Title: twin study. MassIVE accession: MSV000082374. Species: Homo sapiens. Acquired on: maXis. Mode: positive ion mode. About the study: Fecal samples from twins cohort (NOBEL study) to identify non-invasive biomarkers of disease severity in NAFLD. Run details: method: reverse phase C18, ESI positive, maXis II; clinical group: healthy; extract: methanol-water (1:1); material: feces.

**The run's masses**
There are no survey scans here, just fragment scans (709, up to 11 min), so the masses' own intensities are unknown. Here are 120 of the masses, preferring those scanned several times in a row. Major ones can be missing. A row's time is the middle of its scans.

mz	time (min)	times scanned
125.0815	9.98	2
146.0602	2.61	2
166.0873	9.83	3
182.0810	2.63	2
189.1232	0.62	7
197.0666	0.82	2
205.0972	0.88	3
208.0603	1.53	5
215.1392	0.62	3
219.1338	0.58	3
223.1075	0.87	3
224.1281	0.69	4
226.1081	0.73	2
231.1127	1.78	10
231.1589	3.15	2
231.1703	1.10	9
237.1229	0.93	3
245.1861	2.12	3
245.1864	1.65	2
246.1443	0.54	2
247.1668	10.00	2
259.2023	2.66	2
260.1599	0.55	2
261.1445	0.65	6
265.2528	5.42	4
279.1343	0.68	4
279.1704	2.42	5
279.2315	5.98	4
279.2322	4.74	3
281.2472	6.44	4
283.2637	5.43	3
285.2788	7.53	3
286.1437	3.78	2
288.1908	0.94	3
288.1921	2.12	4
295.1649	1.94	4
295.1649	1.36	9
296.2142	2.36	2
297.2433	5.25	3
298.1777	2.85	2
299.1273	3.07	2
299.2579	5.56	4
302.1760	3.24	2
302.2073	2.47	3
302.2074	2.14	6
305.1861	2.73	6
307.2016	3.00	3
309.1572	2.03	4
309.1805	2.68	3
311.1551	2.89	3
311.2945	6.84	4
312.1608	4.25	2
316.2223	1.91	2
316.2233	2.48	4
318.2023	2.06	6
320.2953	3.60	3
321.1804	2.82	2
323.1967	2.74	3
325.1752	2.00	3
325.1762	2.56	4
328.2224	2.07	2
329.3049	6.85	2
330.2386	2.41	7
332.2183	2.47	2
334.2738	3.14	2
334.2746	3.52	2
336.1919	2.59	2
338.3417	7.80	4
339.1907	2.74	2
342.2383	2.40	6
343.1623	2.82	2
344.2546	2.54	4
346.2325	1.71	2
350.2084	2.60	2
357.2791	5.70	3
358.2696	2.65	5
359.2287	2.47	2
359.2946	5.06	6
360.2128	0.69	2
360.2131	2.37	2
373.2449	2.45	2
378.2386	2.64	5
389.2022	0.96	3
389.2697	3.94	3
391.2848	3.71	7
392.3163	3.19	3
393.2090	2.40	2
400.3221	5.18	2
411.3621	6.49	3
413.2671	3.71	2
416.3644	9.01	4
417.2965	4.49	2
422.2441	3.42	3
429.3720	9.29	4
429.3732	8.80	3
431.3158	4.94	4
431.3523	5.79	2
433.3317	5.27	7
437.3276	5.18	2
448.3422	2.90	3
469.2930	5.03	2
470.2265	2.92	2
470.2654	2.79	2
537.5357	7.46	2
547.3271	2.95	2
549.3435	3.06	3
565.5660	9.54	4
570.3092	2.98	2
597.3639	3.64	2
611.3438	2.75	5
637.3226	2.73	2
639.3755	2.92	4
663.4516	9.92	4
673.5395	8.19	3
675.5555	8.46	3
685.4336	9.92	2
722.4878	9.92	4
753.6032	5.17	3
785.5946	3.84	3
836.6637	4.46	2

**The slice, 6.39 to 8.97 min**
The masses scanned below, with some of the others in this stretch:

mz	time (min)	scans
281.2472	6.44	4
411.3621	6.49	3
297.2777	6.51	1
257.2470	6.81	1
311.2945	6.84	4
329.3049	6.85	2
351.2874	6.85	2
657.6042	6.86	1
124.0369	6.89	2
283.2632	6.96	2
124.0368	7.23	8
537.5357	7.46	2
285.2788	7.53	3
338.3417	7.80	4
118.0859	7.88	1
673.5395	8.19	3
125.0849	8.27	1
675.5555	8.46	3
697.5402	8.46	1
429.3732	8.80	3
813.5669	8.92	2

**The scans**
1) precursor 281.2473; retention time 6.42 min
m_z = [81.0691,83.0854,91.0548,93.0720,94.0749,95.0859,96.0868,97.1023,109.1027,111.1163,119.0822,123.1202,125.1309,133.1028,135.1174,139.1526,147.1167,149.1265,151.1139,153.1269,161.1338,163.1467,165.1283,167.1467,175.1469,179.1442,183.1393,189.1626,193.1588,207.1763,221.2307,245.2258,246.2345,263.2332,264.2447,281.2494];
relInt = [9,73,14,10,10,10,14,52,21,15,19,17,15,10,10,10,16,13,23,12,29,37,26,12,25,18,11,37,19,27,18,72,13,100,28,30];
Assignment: The ion is C18H33O2+. This scan alone may not settle the call.

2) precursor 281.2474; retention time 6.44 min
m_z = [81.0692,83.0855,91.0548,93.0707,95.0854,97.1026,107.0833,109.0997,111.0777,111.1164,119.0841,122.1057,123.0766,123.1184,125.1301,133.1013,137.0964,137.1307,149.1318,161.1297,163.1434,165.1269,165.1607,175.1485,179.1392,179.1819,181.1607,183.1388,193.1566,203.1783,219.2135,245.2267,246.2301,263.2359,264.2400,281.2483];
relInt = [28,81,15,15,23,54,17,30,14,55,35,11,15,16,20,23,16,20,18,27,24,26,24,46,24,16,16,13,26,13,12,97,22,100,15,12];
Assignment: The ion is C18H33O2+. This scan alone may not settle the call.

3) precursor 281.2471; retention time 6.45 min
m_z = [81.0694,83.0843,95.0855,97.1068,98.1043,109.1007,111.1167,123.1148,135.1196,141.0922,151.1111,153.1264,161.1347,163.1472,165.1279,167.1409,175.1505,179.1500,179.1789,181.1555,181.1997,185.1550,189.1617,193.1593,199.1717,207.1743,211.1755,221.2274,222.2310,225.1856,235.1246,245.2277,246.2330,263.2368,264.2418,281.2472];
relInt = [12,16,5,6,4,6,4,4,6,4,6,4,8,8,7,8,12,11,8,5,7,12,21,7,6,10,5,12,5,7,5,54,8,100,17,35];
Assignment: The ion is C18H33O2+. This scan alone may not settle the call.

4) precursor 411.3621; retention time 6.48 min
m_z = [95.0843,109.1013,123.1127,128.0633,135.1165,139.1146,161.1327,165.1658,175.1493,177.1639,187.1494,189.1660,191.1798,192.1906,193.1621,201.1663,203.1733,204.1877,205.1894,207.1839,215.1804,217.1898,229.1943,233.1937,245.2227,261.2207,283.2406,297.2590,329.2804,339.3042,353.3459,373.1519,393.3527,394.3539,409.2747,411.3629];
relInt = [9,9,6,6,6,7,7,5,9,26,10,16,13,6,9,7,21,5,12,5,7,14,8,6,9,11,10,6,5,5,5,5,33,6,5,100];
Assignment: The ion is C29H47O+.

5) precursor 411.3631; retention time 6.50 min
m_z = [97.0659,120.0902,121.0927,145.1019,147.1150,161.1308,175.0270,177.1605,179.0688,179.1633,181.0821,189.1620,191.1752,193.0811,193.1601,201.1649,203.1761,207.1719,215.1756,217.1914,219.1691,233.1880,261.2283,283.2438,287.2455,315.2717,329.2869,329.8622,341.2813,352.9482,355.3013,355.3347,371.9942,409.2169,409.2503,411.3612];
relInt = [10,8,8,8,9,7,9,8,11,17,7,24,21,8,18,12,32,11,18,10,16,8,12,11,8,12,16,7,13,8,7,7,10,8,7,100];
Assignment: Tentative composition C29H47O+. This scan alone may not settle the call.

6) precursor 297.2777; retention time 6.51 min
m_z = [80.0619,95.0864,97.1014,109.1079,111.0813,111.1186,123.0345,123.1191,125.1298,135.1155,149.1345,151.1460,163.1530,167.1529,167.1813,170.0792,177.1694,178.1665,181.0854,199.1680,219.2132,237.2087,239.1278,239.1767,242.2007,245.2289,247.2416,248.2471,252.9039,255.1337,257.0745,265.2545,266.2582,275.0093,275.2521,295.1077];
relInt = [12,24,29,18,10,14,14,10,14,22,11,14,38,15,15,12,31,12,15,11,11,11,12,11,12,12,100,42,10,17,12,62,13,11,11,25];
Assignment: Probably FA 18:1 methyl ester, C19H36O2, as [M+H]+. Much of the strong signal is not assigned to this ion.

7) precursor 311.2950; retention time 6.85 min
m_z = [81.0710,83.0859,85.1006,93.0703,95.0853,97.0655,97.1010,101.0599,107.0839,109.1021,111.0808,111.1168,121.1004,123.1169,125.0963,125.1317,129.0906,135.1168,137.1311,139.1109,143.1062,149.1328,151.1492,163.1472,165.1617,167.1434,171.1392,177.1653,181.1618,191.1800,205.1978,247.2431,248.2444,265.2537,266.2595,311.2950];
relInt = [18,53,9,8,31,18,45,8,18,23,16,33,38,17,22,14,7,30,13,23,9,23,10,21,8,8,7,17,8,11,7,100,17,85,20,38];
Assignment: The ion is C20H39O2+. Likely class: Fatty Acyls.
Fragment ions:
  m/z 83.0859 C6H11+
  m/z 85.1006 C6H13+
  m/z 93.0703 C7H9+
  m/z 95.0853 C7H11+
  m/z 97.0655 C6H9O+
  m/z 97.1010 C7H13+
  m/z 101.0599 C5H9O2+
  m/z 111.0808 C7H11O+
  m/z 111.1168 C8H15+
  m/z 121.1004 C9H13+
  m/z 123.1169 C9H15+
  m/z 125.0963 C8H13O+
  m/z 125.1317 C9H17+
  m/z 129.0906 C7H13O2+
  m/z 135.1168 C10H15+
  m/z 139.1109 C9H15O+
  m/z 143.1062 C8H15O2+
  m/z 149.1328 C11H17+
  m/z 163.1472 C12H19+
  m/z 167.1434 C11H19O+
  m/z 311.2950 C20H39O2+ (precursor)

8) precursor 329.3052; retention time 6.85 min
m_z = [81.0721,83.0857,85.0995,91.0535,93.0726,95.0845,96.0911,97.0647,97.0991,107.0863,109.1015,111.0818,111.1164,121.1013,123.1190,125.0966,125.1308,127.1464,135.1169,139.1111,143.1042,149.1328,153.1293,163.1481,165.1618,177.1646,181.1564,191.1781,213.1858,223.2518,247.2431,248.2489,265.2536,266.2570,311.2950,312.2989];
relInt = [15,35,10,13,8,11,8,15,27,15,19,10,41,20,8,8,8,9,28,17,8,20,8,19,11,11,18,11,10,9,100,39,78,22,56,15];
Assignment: Ion C20H41O3+, likely [M+H]+ of C20H40O3; structure open. Likely class: Fatty Acyls.
Fragment ions:
  m/z 83.0857 C6H11+
  m/z 91.0535 C7H7+
  m/z 95.0845 C7H11+
  m/z 97.0647 C6H9O+
  m/z 107.0863 C8H11+
  m/z 109.1015 C8H13+
  m/z 111.1164 C8H15+
  m/z 121.1013 C9H13+
  m/z 125.0966 C8H13O+
  m/z 135.1169 C10H15+
  m/z 139.1111 C9H15O+
  m/z 149.1328 C11H17+
  m/z 163.1481 C12H19+
  m/z 177.1646 C13H21+
  m/z 311.2950 C20H39O2+ loss of H2O
Possible structures for C20H40O3 [M+H]+ (probability):
  ethyl 12-hydroxyoctadecanoate, CCCCCCC(O)CCCCCCCCCCC(=O)OCC 9%
  ethyl 10-hydroxyoctadecanoate, CCCCCCCCC(O)CCCCCCCCC(=O)OCC 7%
  ethyl 9-hydroxyoctadecanoate, CCCCCCCCCC(O)CCCCCCCC(=O)OCC 6%
  not listed 78%

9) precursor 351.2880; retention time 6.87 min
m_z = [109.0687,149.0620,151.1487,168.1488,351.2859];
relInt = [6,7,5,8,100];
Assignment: Appears at about the same time as scan 8, and together they fit one molecule, C20H40O3, as [M+H]+ there and [M+Na]+ here. That would make the ion C20H40NaO3+.

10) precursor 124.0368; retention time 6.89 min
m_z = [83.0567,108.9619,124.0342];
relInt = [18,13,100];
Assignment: Reads as inorganic or metal-containing ion. This scan alone may not settle the call.

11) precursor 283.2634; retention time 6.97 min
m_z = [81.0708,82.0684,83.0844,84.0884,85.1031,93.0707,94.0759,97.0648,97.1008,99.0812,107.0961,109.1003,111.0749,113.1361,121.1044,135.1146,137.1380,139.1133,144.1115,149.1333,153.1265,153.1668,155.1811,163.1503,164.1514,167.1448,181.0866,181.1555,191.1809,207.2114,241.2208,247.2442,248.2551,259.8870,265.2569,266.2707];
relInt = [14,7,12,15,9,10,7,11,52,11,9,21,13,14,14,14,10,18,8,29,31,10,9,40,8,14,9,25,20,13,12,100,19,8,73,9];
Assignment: The ion is C18H35O2+.

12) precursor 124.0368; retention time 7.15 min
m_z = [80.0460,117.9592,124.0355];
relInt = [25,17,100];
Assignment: Reads as inorganic or metal-containing ion. This scan alone may not settle the call.

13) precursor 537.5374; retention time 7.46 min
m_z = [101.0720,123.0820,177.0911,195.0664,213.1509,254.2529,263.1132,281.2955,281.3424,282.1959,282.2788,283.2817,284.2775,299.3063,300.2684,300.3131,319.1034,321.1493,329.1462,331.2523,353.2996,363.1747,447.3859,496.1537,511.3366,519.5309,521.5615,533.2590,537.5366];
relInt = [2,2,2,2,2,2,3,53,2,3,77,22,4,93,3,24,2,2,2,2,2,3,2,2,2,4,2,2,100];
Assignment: Tentatively N-[2-(hexadecanoylamino)ethyl]hexadecanamide, CCCCCCCCCCCCCCCC(=O)NCCNC(=O)CCCCCCCCCCCCCCC or a related isomer (C34H68N2O2, [M+H]+). Likely class: Fatty Acyls.
Fragment ions:
  m/z 281.2955 C18H37N2+
  m/z 282.2788 C18H36NO+
  m/z 299.3063 C18H39N2O+
  m/z 537.5366 C34H69N2O2+ (precursor)

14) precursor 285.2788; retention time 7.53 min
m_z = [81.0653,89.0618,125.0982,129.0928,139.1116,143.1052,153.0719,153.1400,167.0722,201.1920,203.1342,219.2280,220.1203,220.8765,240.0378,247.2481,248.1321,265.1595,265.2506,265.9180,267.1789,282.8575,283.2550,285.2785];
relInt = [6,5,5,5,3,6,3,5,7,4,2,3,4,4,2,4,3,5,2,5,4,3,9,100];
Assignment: The ion is C18H37O2+. This scan alone may not settle the call.

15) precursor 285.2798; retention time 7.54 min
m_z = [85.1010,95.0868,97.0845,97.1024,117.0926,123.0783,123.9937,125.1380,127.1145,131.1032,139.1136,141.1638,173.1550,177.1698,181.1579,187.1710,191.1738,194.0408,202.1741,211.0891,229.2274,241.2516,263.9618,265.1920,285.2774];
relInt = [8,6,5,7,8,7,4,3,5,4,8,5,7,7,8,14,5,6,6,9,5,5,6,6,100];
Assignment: Tentative composition C18H37O2+. This scan alone may not settle the call.

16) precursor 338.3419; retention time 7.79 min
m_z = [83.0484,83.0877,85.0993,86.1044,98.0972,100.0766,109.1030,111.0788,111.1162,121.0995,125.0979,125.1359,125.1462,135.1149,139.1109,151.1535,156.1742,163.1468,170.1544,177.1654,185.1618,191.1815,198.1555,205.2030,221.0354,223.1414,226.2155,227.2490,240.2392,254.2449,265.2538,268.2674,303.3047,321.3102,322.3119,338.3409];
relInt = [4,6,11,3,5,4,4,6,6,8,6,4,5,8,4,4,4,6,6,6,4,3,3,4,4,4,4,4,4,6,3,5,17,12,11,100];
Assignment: Ion C22H44NO+, likely [M+H]+ of C22H43NO; structure open.

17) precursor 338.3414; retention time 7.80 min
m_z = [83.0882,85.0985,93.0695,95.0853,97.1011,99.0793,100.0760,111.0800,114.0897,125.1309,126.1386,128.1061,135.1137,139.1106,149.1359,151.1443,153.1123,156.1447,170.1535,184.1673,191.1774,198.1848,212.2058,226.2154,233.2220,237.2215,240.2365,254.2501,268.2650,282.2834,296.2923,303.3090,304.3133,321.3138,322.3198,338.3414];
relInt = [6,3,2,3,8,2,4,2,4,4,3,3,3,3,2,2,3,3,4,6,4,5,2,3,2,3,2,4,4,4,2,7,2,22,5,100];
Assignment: Probably FA 22:1 amide, C22H43NO, as [M+H]+.

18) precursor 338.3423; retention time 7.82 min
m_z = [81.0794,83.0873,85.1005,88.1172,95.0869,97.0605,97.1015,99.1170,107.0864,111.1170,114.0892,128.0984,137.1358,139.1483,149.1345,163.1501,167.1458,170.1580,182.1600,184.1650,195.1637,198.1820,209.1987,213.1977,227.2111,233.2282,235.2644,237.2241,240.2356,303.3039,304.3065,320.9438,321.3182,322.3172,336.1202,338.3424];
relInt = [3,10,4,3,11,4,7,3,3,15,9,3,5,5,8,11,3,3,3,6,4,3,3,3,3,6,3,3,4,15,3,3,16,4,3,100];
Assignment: The ion is C22H44NO+.

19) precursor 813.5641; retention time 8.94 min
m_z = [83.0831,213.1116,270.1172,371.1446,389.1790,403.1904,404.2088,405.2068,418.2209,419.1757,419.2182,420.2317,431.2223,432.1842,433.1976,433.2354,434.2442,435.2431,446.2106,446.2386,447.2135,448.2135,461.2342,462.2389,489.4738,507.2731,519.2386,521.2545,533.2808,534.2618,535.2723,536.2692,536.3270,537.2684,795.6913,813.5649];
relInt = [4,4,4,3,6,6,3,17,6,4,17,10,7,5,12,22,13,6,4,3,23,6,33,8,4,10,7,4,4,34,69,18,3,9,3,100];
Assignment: Tentative composition C53H73N4O3+.
Fragment ions:
  m/z 403.1904 C27H23N4+
  m/z 405.2068 C27H25N4+
  m/z 419.1757 C28H23N2O2+
  m/z 419.2182 C25H29N3O3+•
  m/z 420.2317 C30H30NO+
  m/z 431.2223 C29H27N4+
  m/z 433.2354 C26H31N3O3+•
  m/z 434.2442 C26H32N3O3+
  m/z 435.2431 C30H31N2O+
  m/z 446.2106 C31H28NO2+
  m/z 461.2342 C30H29N4O+
  m/z 507.2731 C32H35N4O2+
  m/z 519.2386 C32H31N4O3+
  m/z 521.2545 C32H33N4O3+
  m/z 533.2808 C35H37N2O3+
  m/z 534.2618 C33H34N4O3+•
  m/z 536.3270 C35H42N3O2+
  m/z 813.5649 C53H73N4O3+ (precursor)

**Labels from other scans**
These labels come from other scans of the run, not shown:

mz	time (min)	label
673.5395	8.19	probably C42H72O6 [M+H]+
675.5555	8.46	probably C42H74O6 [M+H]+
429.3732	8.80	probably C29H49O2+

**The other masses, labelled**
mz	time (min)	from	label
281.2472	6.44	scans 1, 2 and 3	probably C18H33O2+
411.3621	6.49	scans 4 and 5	probably C29H47O+
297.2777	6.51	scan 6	likely FA 18:1 methyl ester, C19H36O2 [M+H]+ (the spectrum may be mixed)
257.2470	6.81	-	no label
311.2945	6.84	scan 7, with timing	probably [M+H-H2O]+ of the molecule that gives 329.3049 (C20H40O3)
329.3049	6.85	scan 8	probably C20H40O3 [M+H]+
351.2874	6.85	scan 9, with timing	probably [M+Na]+ of the molecule that gives 329.3049 (C20H40O3)
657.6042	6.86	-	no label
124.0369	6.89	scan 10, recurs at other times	probably an inorganic or metal-containing ion (perhaps background, or a peak's tail)
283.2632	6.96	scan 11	probably C18H35O2+
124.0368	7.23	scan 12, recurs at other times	probably an inorganic or metal-containing ion (perhaps background, or a peak's tail)
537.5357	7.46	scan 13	tentatively N-[2-(hexadecanoylamino)ethyl]hexadecanamide or an isomer, C34H68N2O2 [M+H]+, usually a lab contaminant
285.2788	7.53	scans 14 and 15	probably C18H37O2+
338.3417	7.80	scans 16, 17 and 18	likely FA 22:1 amide, C22H43NO [M+H]+, usually a lab contaminant
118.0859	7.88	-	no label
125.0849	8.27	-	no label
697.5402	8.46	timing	probably [M+Na]+ of the molecule that gives 675.5555 (C42H74O6)
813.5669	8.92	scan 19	tentatively C53H73N4O3+

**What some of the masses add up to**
- At 6.85 min, 3 masses probably come from one molecule, C20H40O3: 329.3049 [M+H]+, 351.2874 [M+Na]+ and 311.2945 [M+H-H2O]+.
- At 8.46 min, 2 masses probably come from one molecule, C42H74O6: 675.5555 [M+H]+ and 697.5402 [M+Na]+.